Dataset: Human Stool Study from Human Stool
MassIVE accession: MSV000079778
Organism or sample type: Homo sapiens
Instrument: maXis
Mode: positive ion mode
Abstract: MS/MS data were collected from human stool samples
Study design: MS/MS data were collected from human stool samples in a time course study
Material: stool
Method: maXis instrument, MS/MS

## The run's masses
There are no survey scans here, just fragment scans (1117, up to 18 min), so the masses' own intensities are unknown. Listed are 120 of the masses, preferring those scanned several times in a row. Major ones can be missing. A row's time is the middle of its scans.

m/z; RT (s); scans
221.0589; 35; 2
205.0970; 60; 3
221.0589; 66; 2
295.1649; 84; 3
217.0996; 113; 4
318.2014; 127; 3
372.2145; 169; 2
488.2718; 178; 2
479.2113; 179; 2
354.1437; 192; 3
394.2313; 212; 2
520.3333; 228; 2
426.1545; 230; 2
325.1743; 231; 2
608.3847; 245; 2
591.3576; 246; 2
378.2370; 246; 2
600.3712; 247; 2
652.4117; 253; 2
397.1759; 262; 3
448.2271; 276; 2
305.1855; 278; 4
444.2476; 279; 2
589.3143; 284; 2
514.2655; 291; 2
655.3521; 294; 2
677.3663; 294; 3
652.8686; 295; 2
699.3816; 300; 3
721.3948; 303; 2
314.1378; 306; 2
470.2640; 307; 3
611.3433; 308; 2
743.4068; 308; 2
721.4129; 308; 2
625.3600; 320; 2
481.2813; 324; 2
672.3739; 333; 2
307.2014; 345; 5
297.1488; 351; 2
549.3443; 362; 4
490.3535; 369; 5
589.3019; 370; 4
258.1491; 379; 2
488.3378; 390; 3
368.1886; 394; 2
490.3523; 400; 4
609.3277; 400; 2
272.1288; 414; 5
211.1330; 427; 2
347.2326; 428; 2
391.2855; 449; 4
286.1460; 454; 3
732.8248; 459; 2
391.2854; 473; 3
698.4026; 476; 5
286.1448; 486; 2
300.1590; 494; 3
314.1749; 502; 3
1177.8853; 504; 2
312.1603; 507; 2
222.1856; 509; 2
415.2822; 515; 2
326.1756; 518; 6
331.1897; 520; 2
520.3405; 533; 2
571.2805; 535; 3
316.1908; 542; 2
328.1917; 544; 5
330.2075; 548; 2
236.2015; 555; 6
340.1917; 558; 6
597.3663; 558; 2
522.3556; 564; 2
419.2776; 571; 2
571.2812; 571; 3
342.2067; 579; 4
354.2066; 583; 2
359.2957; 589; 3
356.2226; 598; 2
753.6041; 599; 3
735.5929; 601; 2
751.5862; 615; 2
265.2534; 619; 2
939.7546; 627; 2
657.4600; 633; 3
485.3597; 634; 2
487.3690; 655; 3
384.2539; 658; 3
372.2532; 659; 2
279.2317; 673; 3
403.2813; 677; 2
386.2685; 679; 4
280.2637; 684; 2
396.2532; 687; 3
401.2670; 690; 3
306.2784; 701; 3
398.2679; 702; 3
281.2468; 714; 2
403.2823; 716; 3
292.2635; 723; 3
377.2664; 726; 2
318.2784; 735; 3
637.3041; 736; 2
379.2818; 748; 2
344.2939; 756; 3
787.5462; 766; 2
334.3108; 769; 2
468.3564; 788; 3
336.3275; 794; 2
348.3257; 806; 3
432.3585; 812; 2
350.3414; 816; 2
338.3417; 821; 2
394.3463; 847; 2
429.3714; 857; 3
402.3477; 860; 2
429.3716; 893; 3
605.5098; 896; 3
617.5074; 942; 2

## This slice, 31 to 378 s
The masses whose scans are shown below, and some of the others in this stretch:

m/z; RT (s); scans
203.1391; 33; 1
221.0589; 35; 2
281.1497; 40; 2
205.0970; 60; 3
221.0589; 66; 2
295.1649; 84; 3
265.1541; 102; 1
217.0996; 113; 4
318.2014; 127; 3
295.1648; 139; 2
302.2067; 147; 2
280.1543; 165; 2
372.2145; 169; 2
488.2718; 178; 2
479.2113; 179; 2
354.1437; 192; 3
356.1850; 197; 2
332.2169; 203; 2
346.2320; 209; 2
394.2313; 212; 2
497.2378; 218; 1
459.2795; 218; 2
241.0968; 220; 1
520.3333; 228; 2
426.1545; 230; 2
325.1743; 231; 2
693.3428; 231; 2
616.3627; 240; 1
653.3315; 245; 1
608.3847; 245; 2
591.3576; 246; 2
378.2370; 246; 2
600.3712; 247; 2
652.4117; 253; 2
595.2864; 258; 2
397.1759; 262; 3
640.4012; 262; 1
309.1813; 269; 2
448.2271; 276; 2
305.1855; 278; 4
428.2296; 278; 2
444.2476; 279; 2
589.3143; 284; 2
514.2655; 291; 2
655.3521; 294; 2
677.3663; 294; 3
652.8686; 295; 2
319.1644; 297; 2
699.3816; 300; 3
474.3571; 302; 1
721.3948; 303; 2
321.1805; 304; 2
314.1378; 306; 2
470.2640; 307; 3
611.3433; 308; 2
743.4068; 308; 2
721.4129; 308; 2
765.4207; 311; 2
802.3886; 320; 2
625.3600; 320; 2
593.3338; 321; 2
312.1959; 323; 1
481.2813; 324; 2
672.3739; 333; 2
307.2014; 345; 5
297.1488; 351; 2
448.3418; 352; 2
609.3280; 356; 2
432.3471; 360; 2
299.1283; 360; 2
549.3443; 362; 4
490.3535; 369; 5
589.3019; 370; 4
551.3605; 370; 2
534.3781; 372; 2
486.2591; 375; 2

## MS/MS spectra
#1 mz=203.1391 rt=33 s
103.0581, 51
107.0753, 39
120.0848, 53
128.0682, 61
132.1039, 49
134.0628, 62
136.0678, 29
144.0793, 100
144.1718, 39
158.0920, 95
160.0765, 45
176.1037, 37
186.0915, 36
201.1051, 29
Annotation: Tentative composition C9H19N2O3+. Much of the strong signal is not assigned to this ion.

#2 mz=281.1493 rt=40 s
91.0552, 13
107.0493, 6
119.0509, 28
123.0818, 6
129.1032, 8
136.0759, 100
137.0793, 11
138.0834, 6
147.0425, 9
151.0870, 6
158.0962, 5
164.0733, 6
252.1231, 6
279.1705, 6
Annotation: Likely formula C14H20N2O4 ([M+H]+, ion C14H21N2O4+). Confidence 0.98. Class: Carboxylic acids and derivatives.
Peak assignments: 91.0552 = C7H7+; 107.0493 = C7H7O+; 123.0818 = C8H11O+; 129.1032 = C6H13N2O+; 136.0759 = C8H10NO+; 151.0870 = C8H11N2O+; 158.0962 = C11H12N+; 252.1231 = C13H18NO4+ (CH3N lost)
Chance of each structure for C14H20N2O4 [M+H]+: 9% Tyrosyl-Valine, CC(C)C(NC(=O)C(N)Cc1ccc(O)cc1)C(=O)O; 5% 2-(5-aminopentanoylamino)-3-(4-hydroxyphenyl)propanoic acid, NCCCCC(=O)NC(Cc1ccc(O)cc1)C(=O)O; 4% Val-Tyr, CC(C)C(N)C(=O)NC(Cc1ccc(O)cc1)C(=O)O; 82% none of these

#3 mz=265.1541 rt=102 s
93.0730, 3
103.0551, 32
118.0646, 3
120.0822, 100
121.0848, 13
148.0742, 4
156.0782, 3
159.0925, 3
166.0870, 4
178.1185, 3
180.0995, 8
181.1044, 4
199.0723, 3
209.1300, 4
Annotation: Likely formula C14H20N2O3 ([M+H]+, ion C14H21N2O3+). Confidence 0.97.
Peak assignments: 103.0551 = C8H7+; 120.0822 = C8H10N+

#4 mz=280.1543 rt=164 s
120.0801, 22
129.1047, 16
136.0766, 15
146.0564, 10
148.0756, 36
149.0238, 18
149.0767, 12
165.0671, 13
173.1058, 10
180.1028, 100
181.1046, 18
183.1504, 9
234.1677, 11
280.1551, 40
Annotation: Composition C15H22NO4+; not identified further. Confidence 0.96.
Peak assignments: 120.0801 = C8H10N+; 136.0766 = C8H10NO+; 148.0756 = C9H10NO+; 149.0238 = C8H5O3+; 180.1028 = C10H14NO2+; 280.1551 = precursor

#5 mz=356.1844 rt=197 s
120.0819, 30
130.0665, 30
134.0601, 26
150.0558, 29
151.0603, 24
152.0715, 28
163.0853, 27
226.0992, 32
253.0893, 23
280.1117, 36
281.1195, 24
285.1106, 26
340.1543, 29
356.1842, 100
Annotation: Tentative composition C21H26NO4+. Confidence 0.55.
Peak assignments: 120.0819 = C8H10N+; 130.0665 = C9H8N+; 134.0601 = C8H8NO+; 150.0558 = C8H8NO2+; 152.0715 = C8H10NO2+; 226.0992 = C15H14O2+•; 280.1117 = C18H16O3+•; 281.1195 = C18H17O3+ (C3H9NO lost); 285.1106 = C17H17O4+ (C4H9N lost); 340.1543 = C20H22NO4+ (CH4 lost); 356.1842 = precursor

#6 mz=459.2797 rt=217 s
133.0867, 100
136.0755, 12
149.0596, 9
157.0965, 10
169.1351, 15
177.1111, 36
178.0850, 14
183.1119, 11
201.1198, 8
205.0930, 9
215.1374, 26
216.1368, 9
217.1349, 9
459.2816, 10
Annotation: [M+H]+ of C20H42O11; best candidate, uncertain: decaethylene glycol, OCCOCCOCCOCCOCCOCCOCCOCCOCCOCCO. This scan alone may not settle the call. Confidence 0.61.
Peak assignments: 133.0867 = C6H13O3+; 149.0596 = C9H9O2+; 459.2816 = precursor
Chance of each structure for C20H42O11 [M+H]+: 61% decaethylene glycol, OCCOCCOCCOCCOCCOCCOCCOCCOCCOCCO; 39% none of these

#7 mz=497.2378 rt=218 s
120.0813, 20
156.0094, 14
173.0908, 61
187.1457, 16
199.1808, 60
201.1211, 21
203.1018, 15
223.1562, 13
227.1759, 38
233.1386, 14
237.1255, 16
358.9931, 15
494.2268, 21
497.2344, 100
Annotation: Comes out with scan 6, and the two masses fit one molecule, C20H42O11, as [M+H]+ there and [M+K]+ here. Without that clue: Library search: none. No confident formula. Low-mass fragments fit 120.0813 C8H10N+. Often a marker: 120.0813 (phenylalanine immonium); isomers are possible.

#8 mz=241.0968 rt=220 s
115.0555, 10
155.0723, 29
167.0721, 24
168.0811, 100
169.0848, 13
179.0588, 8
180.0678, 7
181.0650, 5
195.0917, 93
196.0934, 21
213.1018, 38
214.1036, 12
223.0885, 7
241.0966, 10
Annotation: Likely formula C14H12N2O2 ([M+H]+, ion C14H13N2O2+). Confidence 0.93.
Peak assignments: 115.0555 = C9H7+; 155.0723 = C11H9N+•; 167.0721 = C12H9N+•; 168.0811 = C12H10N+ (C2H3NO2 lost); 181.0650 = C13H9O+ (CH4N2O lost); 195.0917 = C13H11N2+ (CH2O2 lost); 213.1018 = C13H13N2O+ (CO lost); 223.0885 = C14H11N2O+ (H2O lost); 241.0966 = precursor
Chance of each structure for C14H12N2O2 [M+H]+: 35% 1-Ethyl-beta-carboline-3-carboxylic acid, CCc1nc(C(=O)O)cc2c1[nH]c1ccccc12; 65% none of these

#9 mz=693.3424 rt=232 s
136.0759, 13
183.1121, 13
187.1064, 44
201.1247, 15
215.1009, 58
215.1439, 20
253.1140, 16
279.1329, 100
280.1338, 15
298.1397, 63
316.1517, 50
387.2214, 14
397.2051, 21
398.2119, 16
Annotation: Likely formula C32H48N6O11 ([M+H]+, ion C32H49N6O11+). Confidence 0.93. Class: Polypeptides.
Peak assignments: 136.0759 = C8H10NO+; 201.1247 = C9H17N2O3+; 215.1009 = C7H13N5O3+•; 215.1439 = C15H19O+; 253.1140 = C7H17N4O6+; 298.1397 = C13H20N3O5+; 316.1517 = C13H22N3O6+; 398.2119 = C15H32N3O9+
Chance of each structure for C32H48N6O11 [M+H]+: 20% CC(C)C(NC(=O)C(N)CC(=O)O)C(=O)NC(C(=O)NC(C(=O)N1CCCC1C(=O)NC(Cc1ccc(O)cc1)C(=O)O)C(C)C)C(C)O (in silico); 80% none of these

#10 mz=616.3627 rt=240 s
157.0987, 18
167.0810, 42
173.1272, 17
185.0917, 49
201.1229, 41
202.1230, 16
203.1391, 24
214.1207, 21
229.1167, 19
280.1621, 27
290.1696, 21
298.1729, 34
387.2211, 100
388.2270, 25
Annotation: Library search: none. No confident formula.

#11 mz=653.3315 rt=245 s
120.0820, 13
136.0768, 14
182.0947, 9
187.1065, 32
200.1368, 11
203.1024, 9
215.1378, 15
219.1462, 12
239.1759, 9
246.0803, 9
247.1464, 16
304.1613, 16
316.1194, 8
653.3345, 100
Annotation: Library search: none. No confident formula. Low-mass fragments fit 136.0768 C8H10NO+, 120.0820 C8H10N+. Often a marker: 136.0768 (tyrosine immonium), 120.0820 (phenylalanine immonium); isomers are possible.

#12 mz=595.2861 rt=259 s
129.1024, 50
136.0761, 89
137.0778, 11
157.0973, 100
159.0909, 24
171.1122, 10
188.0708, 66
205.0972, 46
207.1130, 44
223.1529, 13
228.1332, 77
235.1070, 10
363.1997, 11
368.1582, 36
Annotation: Likely formula C30H38N6O7 ([M+H]+, ion C30H39N6O7+). Confidence 0.96. Class: Polypeptides.
Peak assignments: 129.1024 = C6H13N2O+; 136.0761 = C8H10NO+; 157.0973 = C7H13N2O2+; 159.0909 = C10H11N2+; 188.0708 = C11H10NO2+; 205.0972 = C11H13N2O2+; 207.1130 = C11H15N2O2+; 363.1997 = C13H27N6O6+; 368.1582 = C15H22N5O6+

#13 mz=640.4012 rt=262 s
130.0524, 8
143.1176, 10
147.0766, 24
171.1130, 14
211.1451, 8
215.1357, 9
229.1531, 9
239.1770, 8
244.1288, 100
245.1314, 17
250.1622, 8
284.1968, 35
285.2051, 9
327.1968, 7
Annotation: Likely formula C30H53N7O8 ([M+H]+, ion C30H54N7O8+). Confidence 0.93.
Peak assignments: 143.1176 = C7H15N2O+; 147.0766 = C5H11N2O3+; 171.1130 = C8H15N2O2+; 211.1451 = C11H19N2O2+; 239.1770 = C13H23N2O2+; 244.1288 = C10H18N3O4+; 250.1622 = C7H20N7O3+; 284.1968 = C14H26N3O3+; 327.1968 = C21H27O3+

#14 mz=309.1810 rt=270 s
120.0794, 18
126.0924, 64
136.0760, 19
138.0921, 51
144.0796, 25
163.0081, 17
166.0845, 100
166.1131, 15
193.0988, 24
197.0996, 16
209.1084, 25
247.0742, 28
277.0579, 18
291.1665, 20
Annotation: Tentative composition C16H25N2O4+.

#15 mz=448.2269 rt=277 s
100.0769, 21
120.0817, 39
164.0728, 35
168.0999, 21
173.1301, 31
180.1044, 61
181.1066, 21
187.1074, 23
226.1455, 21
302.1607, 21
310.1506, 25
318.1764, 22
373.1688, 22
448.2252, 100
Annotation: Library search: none. No confident formula. Low-mass fragments fit 120.0817 C8H10N+, 100.0769 C5H10NO+. Often a marker: 120.0817 (phenylalanine immonium); isomers are possible.

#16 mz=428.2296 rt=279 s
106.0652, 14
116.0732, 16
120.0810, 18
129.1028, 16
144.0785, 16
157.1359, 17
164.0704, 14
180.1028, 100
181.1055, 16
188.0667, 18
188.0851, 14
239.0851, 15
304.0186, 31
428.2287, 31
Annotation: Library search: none. No confident formula. Low-mass fragments fit 120.0810 C8H10N+, 106.0652 C7H8N+. Often a marker: 120.0810 (phenylalanine immonium); isomers are possible.

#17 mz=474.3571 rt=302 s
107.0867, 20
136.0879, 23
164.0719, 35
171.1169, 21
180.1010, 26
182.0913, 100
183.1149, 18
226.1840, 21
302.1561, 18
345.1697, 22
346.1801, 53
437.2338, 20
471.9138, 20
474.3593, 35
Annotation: Tentative composition C29H48NO4+. Another ion of the same compound would help confirm this. Much of the strong signal is not assigned to this ion.

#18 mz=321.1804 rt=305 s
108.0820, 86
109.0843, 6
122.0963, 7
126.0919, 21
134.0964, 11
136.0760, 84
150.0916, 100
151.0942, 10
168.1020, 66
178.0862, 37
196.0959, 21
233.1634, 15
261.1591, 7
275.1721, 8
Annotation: Likely formula C17H24N2O4 ([M+H]+, ion C17H25N2O4+). Confidence 0.89.
Peak assignments: 108.0820 = C7H10N+; 122.0963 = C8H12N+; 126.0919 = C7H12NO+; 134.0964 = C9H12N+; 136.0760 = C8H10NO+; 150.0916 = C9H12NO+; 168.1020 = C9H14NO2+; 178.0862 = C10H12NO2+; 196.0959 = C10H14NO3+; 261.1591 = C15H21N2O2+ (C2H4O2 lost)

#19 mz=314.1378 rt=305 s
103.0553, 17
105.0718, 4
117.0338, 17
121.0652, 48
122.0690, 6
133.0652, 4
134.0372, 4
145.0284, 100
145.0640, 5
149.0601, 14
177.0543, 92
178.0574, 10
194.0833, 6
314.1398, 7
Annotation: Level 3: C18H19NO4 | [M+H]+ | feruloyltyramine or isomer | COc1cc(C=CC(=O)NCCc2ccc(O)cc2)ccc1O.
Peak assignments: 103.0553 = C8H7+; 117.0338 = C8H5O+; 121.0652 = C8H9O+; 145.0284 = C9H5O2+; 149.0601 = C9H9O2+; 177.0543 = C10H9O3+; 314.1398 = precursor

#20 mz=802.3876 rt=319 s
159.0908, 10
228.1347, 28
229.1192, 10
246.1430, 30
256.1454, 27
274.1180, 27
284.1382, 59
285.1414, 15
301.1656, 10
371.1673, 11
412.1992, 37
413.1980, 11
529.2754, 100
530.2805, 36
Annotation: Likely formula C40H51N9O9 ([M+H]+, ion C40H52N9O9+). Confidence 0.91.
Peak assignments: 228.1347 = C10H18N3O3+; 256.1454 = C15H18N3O+
Chance of each structure for C40H51N9O9 [M+H]+: 18% CC(C)C(NC(=O)C(CCC(N)=O)NC(=O)C(Cc1c[nH]c2ccccc12)NC(=O)C1CCCN1C(=O)C(Cc1c[nH]c2ccccc12)NC(=O)C(N)CO)C(=O)O (in silico); 82% none of these

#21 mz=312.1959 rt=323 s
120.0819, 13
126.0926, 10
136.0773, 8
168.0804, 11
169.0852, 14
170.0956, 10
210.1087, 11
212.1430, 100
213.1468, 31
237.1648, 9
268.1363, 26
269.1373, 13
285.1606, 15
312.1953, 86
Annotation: Likely formula C20H25NO2 ([M+H]+, ion C20H26NO2+). Confidence 0.80.
Peak assignments: 120.0819 = C8H10N+; 126.0926 = C7H12NO+; 136.0773 = C8H10NO+; 168.0804 = C12H10N+; 170.0956 = C12H12N+; 212.1430 = C15H18N+; 237.1648 = C18H21+ (C2H5NO2 lost); 312.1953 = precursor

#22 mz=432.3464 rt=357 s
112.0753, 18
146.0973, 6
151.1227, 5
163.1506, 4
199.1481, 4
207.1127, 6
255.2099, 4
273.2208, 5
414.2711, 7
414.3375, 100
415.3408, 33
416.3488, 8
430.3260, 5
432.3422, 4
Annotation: Likely formula C27H45NO3 ([M+H]+, ion C27H46NO3+). Confidence 0.92.
Peak assignments: 112.0753 = C6H10NO+; 146.0973 = C10H12N+; 199.1481 = C15H19+; 255.2099 = C19H27+; 273.2208 = C19H29O+; 414.3375 = C27H44NO2+ (H2O lost)
Chance of each structure for C27H45NO3 [M+H]+: 35% CC1CNC2C(C)C3C(CC4C5CCC6CC(O)CCC6(C)C5CCC43C)OC2(O)C1; 6% CC1CNC2(CC1O)OC1CC3C4CCC5CC(O)CCC5(C)C4CCC3(C)C1C2C; 3% Peimine, CC1CCC2N(C1)CC1C3CC4C(CC(O)C5CC(O)CCC54C)C3CCC1C2(C)O; 56% none of these

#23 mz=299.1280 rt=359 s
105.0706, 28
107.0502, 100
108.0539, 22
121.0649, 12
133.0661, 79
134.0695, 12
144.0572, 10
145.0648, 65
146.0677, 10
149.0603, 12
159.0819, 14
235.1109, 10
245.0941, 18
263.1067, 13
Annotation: Tentative: Enterolactone (C18H18O4, [M+H]+), O=C1OCC(Cc2cccc(O)c2)C1Cc1cccc(O)c1, or a close isomer.
Peak assignments: 105.0706 = C8H9+; 107.0502 = C7H7O+; 121.0649 = C8H9O+; 133.0661 = C9H9O+; 145.0648 = C10H9O+; 149.0603 = C9H9O2+; 159.0819 = C11H11O+; 235.1109 = C17H15O+ (CH2O2 + H2O lost); 263.1067 = C18H15O2+ (2 H2O lost)

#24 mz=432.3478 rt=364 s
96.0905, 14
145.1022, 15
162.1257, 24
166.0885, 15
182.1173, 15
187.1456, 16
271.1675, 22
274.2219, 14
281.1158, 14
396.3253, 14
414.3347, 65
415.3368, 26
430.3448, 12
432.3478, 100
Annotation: Tentative composition C27H46NO3+.

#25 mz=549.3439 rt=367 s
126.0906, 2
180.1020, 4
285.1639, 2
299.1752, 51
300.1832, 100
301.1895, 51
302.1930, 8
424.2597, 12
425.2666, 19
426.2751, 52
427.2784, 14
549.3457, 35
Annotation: Likely formula C32H44N4O4 ([M+H]+, ion C32H45N4O4+). Confidence 0.89. Class: Tetrapyrroles and derivatives. This scan alone may not settle the call.
Peak assignments: 299.1752 = C18H23N2O2+; 300.1832 = C18H24N2O2+•; 424.2597 = C25H34N3O3+; 425.2666 = C27H37O4+; 426.2751 = C25H36N3O3+; 549.3457 = precursor

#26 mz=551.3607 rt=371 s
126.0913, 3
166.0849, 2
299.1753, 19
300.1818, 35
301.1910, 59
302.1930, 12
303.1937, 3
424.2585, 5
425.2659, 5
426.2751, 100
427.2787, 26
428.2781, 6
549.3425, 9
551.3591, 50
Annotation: Tentative composition C32H47N4O4+. Confidence 0.50.
Peak assignments: 299.1753 = C18H23N2O2+; 301.1910 = C18H25N2O2+; 424.2585 = C25H34N3O3+; 426.2751 = C25H36N3O3+; 551.3591 = precursor

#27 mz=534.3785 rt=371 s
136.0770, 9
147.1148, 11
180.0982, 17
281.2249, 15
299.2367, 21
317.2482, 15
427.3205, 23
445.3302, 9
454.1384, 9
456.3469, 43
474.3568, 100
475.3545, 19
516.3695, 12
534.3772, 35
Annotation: Tentative composition C31H52NO6+. Confidence 0.84.
Peak assignments: 136.0770 = C8H10NO+; 281.2249 = C21H29+; 299.2367 = C21H31O+; 317.2482 = C21H33O2+; 427.3205 = C28H43O3+; 445.3302 = C28H45O4+ (C3H7NO2 lost); 456.3469 = C29H46NO3+ (C2H6O3 lost); 474.3568 = C29H48NO4+ (C2H4O2 lost); 516.3695 = C31H50NO5+ (H2O lost); 534.3772 = precursor

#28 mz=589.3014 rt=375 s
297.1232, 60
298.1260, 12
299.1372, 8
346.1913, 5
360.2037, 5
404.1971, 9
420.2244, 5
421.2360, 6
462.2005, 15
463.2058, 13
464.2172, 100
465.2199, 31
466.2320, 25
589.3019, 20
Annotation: Likely formula C33H40N4O6 ([M+H]+, ion C33H41N4O6+). Confidence 0.81.
Peak assignments: 297.1232 = C17H17N2O3+; 346.1913 = C22H24N3O+; 404.1971 = C24H26N3O3+; 462.2005 = C26H28N3O5+; 463.2058 = C30H27N2O3+; 464.2172 = C26H30N3O5+; 466.2320 = C26H32N3O5+; 589.3019 = precursor
Chance of each structure for C33H40N4O6 [M+H]+: 47% CCC1=C(C)C(C=c2[nH]c(=Cc3[nH]c(CC4NC(=O)C(C)=C4CC)c(C)c3CCC(=O)O)c(CCC(=O)O)c2C)=NC1=O; 53% none of these

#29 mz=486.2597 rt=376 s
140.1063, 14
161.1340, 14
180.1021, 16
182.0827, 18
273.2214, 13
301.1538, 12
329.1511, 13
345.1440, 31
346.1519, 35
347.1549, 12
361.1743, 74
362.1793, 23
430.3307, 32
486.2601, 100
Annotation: Likely formula C26H35N3O6 ([M+H]+, ion C26H36N3O6+). This scan alone may not settle the call. Confidence 0.70.
Peak assignments: 140.1063 = C8H14NO+; 161.1340 = C12H17+; 180.1021 = C10H14NO2+; 182.0827 = C9H12NO3+; 273.2214 = C19H29O+; 301.1538 = C17H21N2O3+; 329.1511 = C18H21N2O4+; 345.1440 = C18H21N2O5+; 346.1519 = C18H22N2O5+•; 361.1743 = C19H25N2O5+; 486.2601 = precursor

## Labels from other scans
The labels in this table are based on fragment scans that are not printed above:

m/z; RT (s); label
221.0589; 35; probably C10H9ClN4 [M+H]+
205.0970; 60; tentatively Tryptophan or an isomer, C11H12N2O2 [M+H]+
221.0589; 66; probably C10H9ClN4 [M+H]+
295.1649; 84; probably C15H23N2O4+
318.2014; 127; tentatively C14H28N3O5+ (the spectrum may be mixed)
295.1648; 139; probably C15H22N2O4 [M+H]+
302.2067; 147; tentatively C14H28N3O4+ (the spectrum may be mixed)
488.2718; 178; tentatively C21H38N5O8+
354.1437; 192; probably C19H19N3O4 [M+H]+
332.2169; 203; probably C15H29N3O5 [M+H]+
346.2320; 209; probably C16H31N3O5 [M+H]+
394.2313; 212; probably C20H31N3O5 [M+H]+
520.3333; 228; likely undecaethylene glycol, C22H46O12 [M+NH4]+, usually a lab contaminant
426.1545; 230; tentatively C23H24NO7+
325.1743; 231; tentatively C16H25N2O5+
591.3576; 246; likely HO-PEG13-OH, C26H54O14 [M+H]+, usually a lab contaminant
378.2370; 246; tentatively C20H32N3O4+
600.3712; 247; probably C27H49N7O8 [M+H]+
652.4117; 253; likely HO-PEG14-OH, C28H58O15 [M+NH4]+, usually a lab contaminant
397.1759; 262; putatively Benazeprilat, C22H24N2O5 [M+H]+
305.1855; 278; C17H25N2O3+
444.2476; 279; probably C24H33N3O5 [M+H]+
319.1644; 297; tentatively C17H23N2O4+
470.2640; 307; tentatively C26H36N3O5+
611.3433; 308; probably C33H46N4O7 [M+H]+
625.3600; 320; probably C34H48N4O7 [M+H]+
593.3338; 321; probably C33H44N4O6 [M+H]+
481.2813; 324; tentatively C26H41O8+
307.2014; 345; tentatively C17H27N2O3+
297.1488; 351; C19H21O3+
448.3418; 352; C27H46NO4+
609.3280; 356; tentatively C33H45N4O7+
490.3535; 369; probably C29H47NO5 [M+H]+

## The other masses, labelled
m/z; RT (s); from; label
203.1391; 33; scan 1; tentatively C9H19N2O3+ (the spectrum may be mixed)
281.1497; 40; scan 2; probably C14H20N2O4 [M+H]+
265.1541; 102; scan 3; probably C14H20N2O3 [M+H]+
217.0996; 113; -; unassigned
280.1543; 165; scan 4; C15H22NO4+
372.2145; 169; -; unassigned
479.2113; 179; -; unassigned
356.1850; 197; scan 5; tentatively C21H26NO4+
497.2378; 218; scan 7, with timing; probably [M+K]+ of the molecule that gives 459.2795 (tentatively decaethylene glycol), usually a lab contaminant
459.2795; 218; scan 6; tentatively decaethylene glycol, C20H42O11 [M+H]+, usually a lab contaminant
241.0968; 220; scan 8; probably C14H12N2O2 [M+H]+
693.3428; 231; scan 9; probably C32H48N6O11 [M+H]+
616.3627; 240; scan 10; unassigned
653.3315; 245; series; probably an ethoxylated polymer, one of a series 44.026 Da apart in neutral mass
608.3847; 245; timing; probably [M+NH4]+ of the molecule that gives 591.3576 (likely HO-PEG13-OH), usually a lab contaminant
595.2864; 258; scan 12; probably C30H38N6O7 [M+H]+
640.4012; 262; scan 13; probably C30H53N7O8 [M+H]+
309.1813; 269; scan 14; tentatively C16H25N2O4+
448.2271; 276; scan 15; unassigned
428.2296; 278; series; probably an ethoxylated polymer, one of a series 44.026 Da apart in neutral mass
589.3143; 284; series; probably an ethoxylated polymer, one of a series 44.026 Da apart in neutral mass
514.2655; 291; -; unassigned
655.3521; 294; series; probably an ethoxylated polymer, one of a series 44.026 Da apart in neutral mass
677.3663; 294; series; probably an ethoxylated polymer, one of a series 44.026 Da apart in neutral mass
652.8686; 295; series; probably an ethoxylated polymer, one of a series 44.026 Da apart in neutral mass
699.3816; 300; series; probably an ethoxylated polymer, one of a series 44.026 Da apart in neutral mass
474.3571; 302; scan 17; tentatively C29H48NO4+ (the spectrum may be mixed)
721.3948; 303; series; probably an ethoxylated polymer, one of a series 44.026 Da apart in neutral mass
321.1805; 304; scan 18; probably C17H24N2O4 [M+H]+
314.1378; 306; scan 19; tentatively feruloyltyramine or an isomer, C18H19NO4 [M+H]+
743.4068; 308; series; probably an ethoxylated polymer, one of a series 44.026 Da apart in neutral mass
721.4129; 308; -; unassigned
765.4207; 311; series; probably an ethoxylated polymer, one of a series 44.026 Da apart in neutral mass
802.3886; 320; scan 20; probably C40H51N9O9 [M+H]+
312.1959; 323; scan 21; probably C20H25NO2 [M+H]+
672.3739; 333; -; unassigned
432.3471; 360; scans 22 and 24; probably C27H45NO3 [M+H]+
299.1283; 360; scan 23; tentatively Enterolactone or an isomer, C18H18O4 [M+H]+
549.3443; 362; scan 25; probably C32H44N4O4 [M+H]+
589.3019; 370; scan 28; probably C33H40N4O6 [M+H]+
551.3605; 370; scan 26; tentatively C32H47N4O4+
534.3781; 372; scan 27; tentatively C31H52NO6+
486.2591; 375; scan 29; probably C26H35N3O6 [M+H]+

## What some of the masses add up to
- At 218 s, 2 masses probably come from one molecule, tentatively decaethylene glycol (C20H42O11), usually a lab contaminant: 459.2795 [M+H]+ and 497.2378 [M+K]+.
- At 246 s, 2 masses probably come from one molecule, likely HO-PEG13-OH (C26H54O14), usually a lab contaminant: 591.3576 [M+H]+ and 608.3847 [M+NH4]+.